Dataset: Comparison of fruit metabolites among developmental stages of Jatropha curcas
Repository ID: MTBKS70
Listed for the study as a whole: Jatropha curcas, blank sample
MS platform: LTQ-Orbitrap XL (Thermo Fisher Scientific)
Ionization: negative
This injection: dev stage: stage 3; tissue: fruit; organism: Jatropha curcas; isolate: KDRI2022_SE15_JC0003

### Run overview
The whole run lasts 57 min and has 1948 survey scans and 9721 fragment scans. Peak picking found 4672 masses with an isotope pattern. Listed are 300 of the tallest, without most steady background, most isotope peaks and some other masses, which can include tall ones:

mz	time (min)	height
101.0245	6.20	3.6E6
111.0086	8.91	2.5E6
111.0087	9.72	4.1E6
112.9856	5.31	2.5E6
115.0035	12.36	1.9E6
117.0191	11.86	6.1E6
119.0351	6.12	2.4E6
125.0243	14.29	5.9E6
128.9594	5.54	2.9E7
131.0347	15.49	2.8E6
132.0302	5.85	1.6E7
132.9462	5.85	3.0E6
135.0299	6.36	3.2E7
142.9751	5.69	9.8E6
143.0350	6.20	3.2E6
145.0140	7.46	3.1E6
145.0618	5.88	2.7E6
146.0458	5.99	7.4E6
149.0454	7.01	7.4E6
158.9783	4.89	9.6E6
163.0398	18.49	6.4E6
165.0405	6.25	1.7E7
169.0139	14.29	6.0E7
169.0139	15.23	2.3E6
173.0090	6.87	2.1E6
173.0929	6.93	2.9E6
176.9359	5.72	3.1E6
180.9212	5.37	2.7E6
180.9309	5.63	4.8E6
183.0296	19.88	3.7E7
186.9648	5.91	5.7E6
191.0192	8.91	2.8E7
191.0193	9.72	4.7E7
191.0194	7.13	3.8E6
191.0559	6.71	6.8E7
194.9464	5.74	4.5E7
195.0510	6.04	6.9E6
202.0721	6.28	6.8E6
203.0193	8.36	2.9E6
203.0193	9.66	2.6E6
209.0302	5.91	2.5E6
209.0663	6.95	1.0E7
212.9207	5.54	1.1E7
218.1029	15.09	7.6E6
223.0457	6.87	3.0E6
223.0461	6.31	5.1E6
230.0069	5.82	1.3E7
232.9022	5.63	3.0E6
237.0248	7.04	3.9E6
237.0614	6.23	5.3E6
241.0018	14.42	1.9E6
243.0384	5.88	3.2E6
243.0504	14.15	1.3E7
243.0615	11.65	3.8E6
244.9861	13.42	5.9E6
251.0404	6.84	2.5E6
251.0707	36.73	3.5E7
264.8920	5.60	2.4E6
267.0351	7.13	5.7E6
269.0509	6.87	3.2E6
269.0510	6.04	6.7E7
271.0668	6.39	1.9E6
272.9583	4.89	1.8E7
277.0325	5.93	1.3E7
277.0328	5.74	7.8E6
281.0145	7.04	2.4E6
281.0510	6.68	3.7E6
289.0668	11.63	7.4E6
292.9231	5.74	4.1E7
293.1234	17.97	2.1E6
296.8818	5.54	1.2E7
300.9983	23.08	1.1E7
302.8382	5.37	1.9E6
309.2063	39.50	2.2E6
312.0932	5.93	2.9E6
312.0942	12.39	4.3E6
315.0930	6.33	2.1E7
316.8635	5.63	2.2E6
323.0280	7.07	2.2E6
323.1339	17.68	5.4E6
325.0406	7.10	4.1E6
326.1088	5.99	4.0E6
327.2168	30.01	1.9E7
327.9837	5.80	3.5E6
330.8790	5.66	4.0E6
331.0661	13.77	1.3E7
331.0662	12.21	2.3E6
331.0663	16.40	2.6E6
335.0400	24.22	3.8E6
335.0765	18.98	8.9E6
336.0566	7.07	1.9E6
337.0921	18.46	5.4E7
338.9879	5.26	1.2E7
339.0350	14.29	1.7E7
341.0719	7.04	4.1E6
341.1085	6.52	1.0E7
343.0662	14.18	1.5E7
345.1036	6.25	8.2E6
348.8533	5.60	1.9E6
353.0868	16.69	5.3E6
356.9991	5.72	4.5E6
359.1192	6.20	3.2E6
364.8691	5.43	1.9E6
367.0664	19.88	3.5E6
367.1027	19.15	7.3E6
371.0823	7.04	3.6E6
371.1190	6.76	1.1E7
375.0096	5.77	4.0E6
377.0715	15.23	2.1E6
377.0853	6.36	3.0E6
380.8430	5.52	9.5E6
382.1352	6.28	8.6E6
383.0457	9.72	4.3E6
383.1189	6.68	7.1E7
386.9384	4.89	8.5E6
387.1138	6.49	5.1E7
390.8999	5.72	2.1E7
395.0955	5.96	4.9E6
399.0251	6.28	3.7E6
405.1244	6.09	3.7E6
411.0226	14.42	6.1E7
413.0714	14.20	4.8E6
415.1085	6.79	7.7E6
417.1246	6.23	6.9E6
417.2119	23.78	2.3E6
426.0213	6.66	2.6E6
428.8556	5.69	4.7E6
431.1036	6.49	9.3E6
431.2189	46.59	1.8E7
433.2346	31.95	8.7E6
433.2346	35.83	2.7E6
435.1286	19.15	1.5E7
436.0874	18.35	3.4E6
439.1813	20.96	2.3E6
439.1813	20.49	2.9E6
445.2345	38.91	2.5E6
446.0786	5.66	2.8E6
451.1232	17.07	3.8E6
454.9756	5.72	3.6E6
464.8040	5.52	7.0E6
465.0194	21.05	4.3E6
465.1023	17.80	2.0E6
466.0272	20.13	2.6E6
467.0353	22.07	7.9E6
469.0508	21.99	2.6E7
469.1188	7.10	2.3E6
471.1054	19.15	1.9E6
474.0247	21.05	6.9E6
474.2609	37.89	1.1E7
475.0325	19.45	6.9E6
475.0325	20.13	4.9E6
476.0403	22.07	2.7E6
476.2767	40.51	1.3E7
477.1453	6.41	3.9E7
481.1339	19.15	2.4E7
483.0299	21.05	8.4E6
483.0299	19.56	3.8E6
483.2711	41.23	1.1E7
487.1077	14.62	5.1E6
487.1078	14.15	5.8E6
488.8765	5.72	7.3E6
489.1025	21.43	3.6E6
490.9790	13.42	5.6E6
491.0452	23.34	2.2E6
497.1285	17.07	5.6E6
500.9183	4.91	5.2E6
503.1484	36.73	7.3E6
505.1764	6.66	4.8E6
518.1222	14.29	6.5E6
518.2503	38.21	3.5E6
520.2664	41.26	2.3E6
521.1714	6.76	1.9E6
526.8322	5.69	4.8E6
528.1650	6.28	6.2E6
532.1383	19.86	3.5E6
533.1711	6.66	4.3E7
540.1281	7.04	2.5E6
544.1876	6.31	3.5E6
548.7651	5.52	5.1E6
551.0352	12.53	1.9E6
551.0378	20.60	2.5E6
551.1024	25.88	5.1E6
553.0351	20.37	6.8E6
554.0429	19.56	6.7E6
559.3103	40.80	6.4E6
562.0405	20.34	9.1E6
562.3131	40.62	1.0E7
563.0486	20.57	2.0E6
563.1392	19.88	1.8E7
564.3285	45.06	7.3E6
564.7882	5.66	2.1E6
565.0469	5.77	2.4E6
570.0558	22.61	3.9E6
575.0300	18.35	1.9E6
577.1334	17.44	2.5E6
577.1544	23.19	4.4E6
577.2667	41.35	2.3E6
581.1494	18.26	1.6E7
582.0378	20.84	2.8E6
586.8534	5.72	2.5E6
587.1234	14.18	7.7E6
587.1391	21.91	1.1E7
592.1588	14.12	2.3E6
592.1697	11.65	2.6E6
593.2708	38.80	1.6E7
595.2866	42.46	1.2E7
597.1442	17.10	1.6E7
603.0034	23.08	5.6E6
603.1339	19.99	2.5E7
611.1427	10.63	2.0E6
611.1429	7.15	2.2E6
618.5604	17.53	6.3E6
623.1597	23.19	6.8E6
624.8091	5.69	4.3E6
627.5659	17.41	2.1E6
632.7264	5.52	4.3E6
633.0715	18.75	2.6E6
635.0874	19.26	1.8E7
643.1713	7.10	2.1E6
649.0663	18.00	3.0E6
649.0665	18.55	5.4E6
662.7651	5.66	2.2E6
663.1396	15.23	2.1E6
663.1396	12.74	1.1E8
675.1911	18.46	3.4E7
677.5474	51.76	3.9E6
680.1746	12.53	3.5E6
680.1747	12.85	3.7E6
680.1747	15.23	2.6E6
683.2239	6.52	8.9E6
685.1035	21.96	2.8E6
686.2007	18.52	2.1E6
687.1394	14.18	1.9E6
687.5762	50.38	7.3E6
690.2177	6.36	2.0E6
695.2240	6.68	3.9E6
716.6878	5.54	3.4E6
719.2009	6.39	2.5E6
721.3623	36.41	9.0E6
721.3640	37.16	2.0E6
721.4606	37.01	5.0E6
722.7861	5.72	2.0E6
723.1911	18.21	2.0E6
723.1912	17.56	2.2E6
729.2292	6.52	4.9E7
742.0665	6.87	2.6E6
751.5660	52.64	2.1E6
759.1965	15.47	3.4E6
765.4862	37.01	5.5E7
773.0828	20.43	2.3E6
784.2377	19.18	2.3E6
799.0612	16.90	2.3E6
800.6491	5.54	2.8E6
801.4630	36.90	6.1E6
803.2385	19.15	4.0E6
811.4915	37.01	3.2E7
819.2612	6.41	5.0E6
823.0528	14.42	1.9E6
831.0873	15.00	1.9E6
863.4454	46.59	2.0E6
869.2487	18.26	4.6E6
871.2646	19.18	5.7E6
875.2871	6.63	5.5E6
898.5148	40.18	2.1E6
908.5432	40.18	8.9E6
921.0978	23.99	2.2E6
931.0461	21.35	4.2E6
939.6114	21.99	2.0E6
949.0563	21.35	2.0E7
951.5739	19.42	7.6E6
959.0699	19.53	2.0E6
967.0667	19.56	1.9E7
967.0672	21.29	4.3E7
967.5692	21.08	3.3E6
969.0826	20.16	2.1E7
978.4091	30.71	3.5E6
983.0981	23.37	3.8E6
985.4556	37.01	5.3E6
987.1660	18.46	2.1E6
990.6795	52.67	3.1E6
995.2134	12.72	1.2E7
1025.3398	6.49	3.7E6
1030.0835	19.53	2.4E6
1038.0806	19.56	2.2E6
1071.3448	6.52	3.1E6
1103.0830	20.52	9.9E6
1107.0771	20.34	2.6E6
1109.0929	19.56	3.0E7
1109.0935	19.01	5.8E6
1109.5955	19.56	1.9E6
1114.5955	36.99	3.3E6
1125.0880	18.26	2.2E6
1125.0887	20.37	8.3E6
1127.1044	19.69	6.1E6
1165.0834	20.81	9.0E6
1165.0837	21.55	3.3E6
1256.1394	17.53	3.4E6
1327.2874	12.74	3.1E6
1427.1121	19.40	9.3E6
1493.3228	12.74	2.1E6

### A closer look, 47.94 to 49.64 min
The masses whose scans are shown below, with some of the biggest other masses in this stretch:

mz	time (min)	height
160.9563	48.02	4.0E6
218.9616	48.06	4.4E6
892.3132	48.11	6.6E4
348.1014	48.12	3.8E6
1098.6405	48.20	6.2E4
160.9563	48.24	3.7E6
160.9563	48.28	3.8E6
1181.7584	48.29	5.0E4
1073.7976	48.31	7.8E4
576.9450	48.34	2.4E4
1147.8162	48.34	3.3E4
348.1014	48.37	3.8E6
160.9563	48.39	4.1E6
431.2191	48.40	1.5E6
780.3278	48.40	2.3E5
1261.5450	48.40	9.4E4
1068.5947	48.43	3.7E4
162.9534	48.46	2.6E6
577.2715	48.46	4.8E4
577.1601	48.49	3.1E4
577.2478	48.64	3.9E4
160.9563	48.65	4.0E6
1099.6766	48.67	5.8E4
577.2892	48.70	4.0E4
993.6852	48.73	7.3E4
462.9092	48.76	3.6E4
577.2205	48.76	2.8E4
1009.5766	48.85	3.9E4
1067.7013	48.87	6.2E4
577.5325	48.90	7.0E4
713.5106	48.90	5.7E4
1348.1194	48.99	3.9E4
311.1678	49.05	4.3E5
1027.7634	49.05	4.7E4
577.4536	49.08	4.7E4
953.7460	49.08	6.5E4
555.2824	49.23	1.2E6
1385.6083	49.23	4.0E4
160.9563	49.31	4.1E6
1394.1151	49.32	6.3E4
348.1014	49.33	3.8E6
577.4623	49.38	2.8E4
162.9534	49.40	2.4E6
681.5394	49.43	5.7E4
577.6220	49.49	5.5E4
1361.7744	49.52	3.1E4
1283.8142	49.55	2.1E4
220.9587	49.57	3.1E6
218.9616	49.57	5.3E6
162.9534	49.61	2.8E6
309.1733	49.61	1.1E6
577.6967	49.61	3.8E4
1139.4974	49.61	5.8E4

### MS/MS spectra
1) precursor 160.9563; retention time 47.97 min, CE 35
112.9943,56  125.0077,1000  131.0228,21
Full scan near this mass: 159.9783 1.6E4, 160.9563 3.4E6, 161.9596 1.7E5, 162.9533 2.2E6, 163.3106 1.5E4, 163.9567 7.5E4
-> Best ion formula, uncertain: C6H3Cl2O-. Possibly formed in the source. Some main peaks are unassigned, so the spectrum may be mixed.

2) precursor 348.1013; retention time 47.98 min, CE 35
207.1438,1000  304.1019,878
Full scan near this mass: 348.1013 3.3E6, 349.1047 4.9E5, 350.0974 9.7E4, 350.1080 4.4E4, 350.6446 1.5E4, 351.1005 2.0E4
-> Best ion formula, uncertain: C16H18N3O4S-. This scan alone may not settle the call. Some main peaks are unassigned, so the spectrum may be mixed.

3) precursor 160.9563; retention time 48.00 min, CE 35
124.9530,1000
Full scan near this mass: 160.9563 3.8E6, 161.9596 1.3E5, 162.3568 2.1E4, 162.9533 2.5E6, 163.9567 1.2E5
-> Best ion formula, uncertain: C6H3Cl2O-. Possibly formed in the source. Some main peaks are unassigned, so the spectrum may be mixed.

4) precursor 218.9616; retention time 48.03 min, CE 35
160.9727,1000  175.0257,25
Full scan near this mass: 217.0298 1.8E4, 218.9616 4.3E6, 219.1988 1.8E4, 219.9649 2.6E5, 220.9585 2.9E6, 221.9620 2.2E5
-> Ion formula C8H5Cl2O3-; adduct and structure open. This scan alone may not settle the call. Some main peaks are unassigned, so the spectrum may be mixed.

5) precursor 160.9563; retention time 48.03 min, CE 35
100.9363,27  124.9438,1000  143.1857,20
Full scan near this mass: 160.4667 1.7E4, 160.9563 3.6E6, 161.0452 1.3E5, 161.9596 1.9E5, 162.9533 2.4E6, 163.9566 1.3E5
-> Best ion formula, uncertain: C6H3Cl2O-. Possibly formed in the source. Some main peaks are unassigned, so the spectrum may be mixed.

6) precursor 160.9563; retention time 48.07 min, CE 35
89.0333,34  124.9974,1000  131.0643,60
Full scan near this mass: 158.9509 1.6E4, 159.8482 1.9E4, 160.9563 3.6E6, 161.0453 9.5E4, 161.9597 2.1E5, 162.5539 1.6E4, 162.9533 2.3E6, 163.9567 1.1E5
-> Best ion formula, uncertain: C6H3Cl2O-. Possibly formed in the source. Some main peaks are unassigned, so the spectrum may be mixed.

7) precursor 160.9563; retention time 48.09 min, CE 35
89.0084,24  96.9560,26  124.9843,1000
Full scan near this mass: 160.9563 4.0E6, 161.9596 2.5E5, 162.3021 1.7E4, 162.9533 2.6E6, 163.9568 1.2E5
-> Best ion formula, uncertain: C6H3Cl2O-. Some main peaks are unassigned, so the spectrum may be mixed.

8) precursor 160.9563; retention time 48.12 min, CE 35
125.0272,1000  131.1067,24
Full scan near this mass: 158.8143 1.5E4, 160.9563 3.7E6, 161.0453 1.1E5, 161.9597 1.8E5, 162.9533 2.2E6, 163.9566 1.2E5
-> Best ion formula, uncertain: C6H3Cl2O-. Possibly formed in the source. Some main peaks are unassigned, so the spectrum may be mixed.

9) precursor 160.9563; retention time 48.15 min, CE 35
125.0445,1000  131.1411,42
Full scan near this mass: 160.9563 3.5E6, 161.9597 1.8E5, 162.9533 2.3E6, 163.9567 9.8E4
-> Best ion formula, uncertain: C6H3Cl2O-. Possibly formed in the source. Some main peaks are unassigned, so the spectrum may be mixed.

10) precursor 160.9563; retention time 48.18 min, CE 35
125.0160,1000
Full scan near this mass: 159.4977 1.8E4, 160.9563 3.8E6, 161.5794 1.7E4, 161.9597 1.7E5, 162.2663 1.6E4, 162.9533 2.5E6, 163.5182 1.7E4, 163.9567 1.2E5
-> Best ion formula, uncertain: C6H3Cl2O-. Possibly formed in the source. Some main peaks are unassigned, so the spectrum may be mixed.

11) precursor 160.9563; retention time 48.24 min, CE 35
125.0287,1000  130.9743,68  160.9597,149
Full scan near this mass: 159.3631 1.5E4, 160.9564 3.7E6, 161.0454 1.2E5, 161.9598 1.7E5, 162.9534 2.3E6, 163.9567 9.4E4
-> Best ion formula, uncertain: C6H3Cl2O-. Possibly formed in the source. Some main peaks are unassigned, so the spectrum may be mixed.

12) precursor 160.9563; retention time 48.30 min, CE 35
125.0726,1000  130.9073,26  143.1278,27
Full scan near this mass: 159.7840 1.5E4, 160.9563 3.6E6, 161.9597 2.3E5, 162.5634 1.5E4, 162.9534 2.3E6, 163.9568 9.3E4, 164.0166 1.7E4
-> Best ion formula, uncertain: C6H3Cl2O-. Possibly formed in the source. Some main peaks are unassigned, so the spectrum may be mixed.

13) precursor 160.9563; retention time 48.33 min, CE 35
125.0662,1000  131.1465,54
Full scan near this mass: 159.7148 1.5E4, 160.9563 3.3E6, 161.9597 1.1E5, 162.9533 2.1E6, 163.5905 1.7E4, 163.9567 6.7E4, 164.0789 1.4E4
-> Best ion formula, uncertain: C6H3Cl2O-. Possibly formed in the source. Some main peaks are unassigned, so the spectrum may be mixed.

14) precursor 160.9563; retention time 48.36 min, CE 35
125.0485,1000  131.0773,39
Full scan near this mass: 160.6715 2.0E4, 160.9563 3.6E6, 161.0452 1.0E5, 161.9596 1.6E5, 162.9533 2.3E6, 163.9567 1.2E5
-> Ion formula C6H3Cl2O-; adduct and structure open. Possibly formed in the source. Some main peaks are unassigned, so the spectrum may be mixed.

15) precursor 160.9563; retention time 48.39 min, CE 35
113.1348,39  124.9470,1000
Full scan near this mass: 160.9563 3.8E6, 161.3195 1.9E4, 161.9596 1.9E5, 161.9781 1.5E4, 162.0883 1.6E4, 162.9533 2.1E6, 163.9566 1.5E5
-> Best ion formula, uncertain: C6H3Cl2O-. Possibly formed in the source. Some main peaks are unassigned, so the spectrum may be mixed.

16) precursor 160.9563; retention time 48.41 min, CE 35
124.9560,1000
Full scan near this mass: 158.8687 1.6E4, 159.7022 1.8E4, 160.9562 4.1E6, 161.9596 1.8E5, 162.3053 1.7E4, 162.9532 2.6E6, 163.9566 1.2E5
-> Best ion formula, uncertain: C6H3Cl2O-. Possibly formed in the source.

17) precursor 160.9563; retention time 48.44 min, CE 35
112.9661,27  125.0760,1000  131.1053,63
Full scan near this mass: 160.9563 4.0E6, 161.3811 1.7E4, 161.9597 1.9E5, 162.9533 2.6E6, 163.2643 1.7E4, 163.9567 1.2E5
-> Best ion formula, uncertain: C6H3Cl2O-. Possibly formed in the source. Some main peaks are unassigned, so the spectrum may be mixed.

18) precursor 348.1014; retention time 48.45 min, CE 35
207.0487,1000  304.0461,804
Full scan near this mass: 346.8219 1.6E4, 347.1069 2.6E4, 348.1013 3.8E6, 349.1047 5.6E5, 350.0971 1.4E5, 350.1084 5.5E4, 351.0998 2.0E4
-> [M-H]- of C16H19N3O4S; a weak lead is Ampicillin, CC1(C)SC2C(NC(=O)C(N)c3ccccc3)C(=O)N2C1C(=O)O or something close to it. This scan alone may not settle the call. Estimated probability 0.68.
Assigned peaks:
207.0487 C11H11O2S- (C5H7N3O2 lost)

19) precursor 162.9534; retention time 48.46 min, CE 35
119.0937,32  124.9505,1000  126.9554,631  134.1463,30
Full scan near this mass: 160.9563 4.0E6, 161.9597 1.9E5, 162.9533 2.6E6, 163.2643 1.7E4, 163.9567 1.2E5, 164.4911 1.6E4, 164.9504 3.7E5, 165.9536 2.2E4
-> Likely inorganic or metal-containing ion. Estimated probability 0.65.

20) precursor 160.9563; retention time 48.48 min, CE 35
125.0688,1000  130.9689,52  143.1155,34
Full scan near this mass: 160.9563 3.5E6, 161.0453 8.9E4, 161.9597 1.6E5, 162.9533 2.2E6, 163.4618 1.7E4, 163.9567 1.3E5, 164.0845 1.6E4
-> Best ion formula, uncertain: C6H3Cl2O-. Possibly formed in the source. Some main peaks are unassigned, so the spectrum may be mixed.

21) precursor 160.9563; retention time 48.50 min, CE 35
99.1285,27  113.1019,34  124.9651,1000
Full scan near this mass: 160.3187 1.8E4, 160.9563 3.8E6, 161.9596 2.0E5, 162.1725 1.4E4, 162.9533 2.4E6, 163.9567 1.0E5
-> Best ion formula, uncertain: C6H3Cl2O-. Possibly formed in the source. Some main peaks are unassigned, so the spectrum may be mixed.

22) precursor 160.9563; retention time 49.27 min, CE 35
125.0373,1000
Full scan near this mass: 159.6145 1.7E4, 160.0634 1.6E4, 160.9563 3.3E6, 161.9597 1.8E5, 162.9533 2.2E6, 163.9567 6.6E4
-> Ion formula C6H3Cl2O-; adduct and structure open. Possibly formed in the source. Some main peaks are unassigned, so the spectrum may be mixed.

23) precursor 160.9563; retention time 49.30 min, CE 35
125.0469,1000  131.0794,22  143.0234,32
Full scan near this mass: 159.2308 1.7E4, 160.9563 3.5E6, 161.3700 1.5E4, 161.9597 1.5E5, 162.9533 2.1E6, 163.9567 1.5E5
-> Best ion formula, uncertain: C6H3Cl2O-. Possibly formed in the source. Some main peaks are unassigned, so the spectrum may be mixed.

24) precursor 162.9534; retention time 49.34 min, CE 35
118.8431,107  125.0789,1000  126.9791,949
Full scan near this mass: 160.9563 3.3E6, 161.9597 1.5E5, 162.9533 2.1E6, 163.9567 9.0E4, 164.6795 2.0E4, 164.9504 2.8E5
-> Likely inorganic or metal-containing ion. This scan alone may not settle the call. Estimated probability 0.78.

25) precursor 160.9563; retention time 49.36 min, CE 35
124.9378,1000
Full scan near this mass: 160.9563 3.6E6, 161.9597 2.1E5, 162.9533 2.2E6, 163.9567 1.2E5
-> Best ion formula, uncertain: C6H3Cl2O-. Possibly formed in the source.

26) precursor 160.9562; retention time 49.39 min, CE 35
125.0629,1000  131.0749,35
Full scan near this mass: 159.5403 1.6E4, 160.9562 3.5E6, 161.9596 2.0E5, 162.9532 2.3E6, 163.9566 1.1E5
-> Best ion formula, uncertain: C6H3Cl2O-. Possibly formed in the source. Some main peaks are unassigned, so the spectrum may be mixed.

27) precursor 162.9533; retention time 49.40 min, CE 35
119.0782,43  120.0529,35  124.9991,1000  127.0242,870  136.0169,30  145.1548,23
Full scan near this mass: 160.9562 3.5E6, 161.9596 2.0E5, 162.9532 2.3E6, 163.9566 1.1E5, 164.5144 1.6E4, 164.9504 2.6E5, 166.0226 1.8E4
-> Likely inorganic or metal-containing ion. This scan alone may not settle the call. Estimated probability 0.78.

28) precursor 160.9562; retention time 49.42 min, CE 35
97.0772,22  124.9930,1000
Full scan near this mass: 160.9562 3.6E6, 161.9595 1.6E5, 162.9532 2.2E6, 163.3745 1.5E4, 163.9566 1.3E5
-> Best ion formula, uncertain: C6H3Cl2O-. Possibly formed in the source. Some main peaks are unassigned, so the spectrum may be mixed.

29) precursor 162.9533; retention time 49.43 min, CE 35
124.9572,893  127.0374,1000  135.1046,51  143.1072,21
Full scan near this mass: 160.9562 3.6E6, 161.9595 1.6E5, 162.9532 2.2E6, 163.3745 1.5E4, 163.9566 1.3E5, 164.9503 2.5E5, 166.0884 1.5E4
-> Likely inorganic or metal-containing ion. This scan alone may not settle the call. Estimated probability 0.78.

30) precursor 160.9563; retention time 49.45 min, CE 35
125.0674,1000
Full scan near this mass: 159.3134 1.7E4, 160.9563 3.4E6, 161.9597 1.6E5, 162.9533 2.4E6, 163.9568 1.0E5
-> Best ion formula, uncertain: C6H3Cl2O-. Possibly formed in the source. Some main peaks are unassigned, so the spectrum may be mixed.

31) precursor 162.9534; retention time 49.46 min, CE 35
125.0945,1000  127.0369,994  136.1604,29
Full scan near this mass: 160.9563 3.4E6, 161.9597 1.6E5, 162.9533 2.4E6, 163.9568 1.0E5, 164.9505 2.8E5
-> Likely inorganic or metal-containing ion. This scan alone may not settle the call. Estimated probability 0.78.

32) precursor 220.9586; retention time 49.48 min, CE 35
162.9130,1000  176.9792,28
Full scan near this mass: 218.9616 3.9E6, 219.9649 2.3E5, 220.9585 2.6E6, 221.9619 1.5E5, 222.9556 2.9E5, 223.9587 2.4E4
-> Ion formula C8H5Cl2O3-; adduct and structure open. What was isolated is the M+2 isotope of that ion.

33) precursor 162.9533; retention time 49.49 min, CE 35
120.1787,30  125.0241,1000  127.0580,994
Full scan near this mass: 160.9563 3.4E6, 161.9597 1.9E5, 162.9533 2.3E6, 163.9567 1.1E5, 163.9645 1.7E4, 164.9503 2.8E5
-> Likely inorganic or metal-containing ion. This scan alone may not settle the call. Estimated probability 0.78.

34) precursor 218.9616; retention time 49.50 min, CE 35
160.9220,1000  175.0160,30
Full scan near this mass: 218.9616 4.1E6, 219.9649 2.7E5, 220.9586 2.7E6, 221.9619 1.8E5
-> Best ion formula, uncertain: C8H5Cl2O3-. Some main peaks are unassigned, so the spectrum may be mixed.

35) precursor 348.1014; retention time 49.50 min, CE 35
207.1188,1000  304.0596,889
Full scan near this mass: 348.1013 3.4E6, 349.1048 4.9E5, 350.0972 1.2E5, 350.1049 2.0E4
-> Best ion formula, uncertain: C16H18N3O4S-. This scan alone may not settle the call. Some main peaks are unassigned, so the spectrum may be mixed.

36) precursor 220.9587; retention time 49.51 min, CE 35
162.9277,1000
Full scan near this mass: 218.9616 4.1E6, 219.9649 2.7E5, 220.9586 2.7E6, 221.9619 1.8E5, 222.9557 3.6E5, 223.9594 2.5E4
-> Ion formula C8H5Cl2O3-; adduct and structure open. What was isolated is the M+2 isotope of that ion.

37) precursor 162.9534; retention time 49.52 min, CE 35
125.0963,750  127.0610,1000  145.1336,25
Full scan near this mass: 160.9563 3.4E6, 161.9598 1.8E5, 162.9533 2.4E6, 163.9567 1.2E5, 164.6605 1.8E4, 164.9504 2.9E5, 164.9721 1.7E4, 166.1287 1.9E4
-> Likely inorganic or metal-containing ion. This scan alone may not settle the call. Estimated probability 0.78.

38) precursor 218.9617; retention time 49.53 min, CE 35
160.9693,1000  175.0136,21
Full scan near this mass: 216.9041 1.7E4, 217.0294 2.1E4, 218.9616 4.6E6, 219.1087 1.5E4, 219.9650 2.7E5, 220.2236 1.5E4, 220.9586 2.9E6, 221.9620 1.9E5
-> Best ion formula, uncertain: C8H5Cl2O3-. Some main peaks are unassigned, so the spectrum may be mixed.

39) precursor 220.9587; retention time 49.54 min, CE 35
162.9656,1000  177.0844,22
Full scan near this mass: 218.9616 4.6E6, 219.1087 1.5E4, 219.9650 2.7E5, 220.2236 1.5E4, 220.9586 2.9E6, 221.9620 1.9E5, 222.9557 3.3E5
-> Ion formula C8H5Cl2O3-; adduct and structure open. What was isolated is the M+2 isotope of that ion.

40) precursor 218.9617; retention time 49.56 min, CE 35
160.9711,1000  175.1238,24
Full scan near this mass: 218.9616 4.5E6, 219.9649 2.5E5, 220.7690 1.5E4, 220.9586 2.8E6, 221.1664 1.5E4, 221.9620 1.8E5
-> Ion formula C8H5Cl2O3-; adduct and structure open. This scan alone may not settle the call. Some main peaks are unassigned, so the spectrum may be mixed.

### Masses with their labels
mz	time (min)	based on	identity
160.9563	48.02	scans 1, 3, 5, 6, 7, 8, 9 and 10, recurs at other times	tentatively C6H3Cl2O- (the spectrum may be mixed) (perhaps background, or a peak's tail)
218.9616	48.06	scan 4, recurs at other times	probably C8H5Cl2O3- (the spectrum may be mixed) (perhaps background, or a peak's tail)
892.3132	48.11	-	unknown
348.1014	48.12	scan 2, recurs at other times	tentatively C16H18N3O4S- (the spectrum may be mixed) (perhaps background, or a peak's tail)
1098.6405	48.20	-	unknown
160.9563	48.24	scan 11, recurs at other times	tentatively C6H3Cl2O- (the spectrum may be mixed) (perhaps background, or a peak's tail)
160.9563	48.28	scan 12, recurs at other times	tentatively C6H3Cl2O- (the spectrum may be mixed) (perhaps background, or a peak's tail)
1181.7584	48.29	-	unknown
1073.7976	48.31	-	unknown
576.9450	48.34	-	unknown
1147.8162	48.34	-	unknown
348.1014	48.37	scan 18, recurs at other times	tentatively Ampicillin or an isomer, C16H19N3O4S [M-H]- (perhaps background, or a peak's tail)
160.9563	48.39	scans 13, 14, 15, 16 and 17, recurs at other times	tentatively C6H3Cl2O- (the spectrum may be mixed) (perhaps background, or a peak's tail)
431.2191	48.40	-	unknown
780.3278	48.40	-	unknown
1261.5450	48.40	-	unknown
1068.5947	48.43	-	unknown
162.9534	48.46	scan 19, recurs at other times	probably an inorganic or metal-containing ion (perhaps background, or a peak's tail)
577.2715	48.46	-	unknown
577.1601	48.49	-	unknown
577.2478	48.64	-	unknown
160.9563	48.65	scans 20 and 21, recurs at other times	tentatively C6H3Cl2O- (the spectrum may be mixed) (perhaps background, or a peak's tail)
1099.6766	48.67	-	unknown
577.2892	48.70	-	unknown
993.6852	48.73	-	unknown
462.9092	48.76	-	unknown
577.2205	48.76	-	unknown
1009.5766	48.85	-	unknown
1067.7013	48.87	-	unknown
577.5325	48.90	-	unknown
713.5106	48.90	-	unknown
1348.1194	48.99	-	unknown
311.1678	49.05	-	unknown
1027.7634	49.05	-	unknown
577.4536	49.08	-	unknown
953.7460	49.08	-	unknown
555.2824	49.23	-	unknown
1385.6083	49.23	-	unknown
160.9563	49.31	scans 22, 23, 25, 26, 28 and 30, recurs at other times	probably C6H3Cl2O- (the spectrum may be mixed) (perhaps background, or a peak's tail)
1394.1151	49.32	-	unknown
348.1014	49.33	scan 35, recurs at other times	tentatively C16H18N3O4S- (the spectrum may be mixed) (perhaps background, or a peak's tail)
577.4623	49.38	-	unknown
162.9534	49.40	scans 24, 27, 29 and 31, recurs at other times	probably an inorganic or metal-containing ion (perhaps background, or a peak's tail)
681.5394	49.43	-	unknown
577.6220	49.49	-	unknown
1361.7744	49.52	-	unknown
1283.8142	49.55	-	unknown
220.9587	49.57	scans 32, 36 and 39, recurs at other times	perhaps an isotope peak of C8H5Cl2O3- (perhaps background, or a peak's tail)
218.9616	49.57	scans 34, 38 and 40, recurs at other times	tentatively C8H5Cl2O3- (the spectrum may be mixed) (perhaps background, or a peak's tail)
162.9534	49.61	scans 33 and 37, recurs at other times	probably an inorganic or metal-containing ion (perhaps background, or a peak's tail)
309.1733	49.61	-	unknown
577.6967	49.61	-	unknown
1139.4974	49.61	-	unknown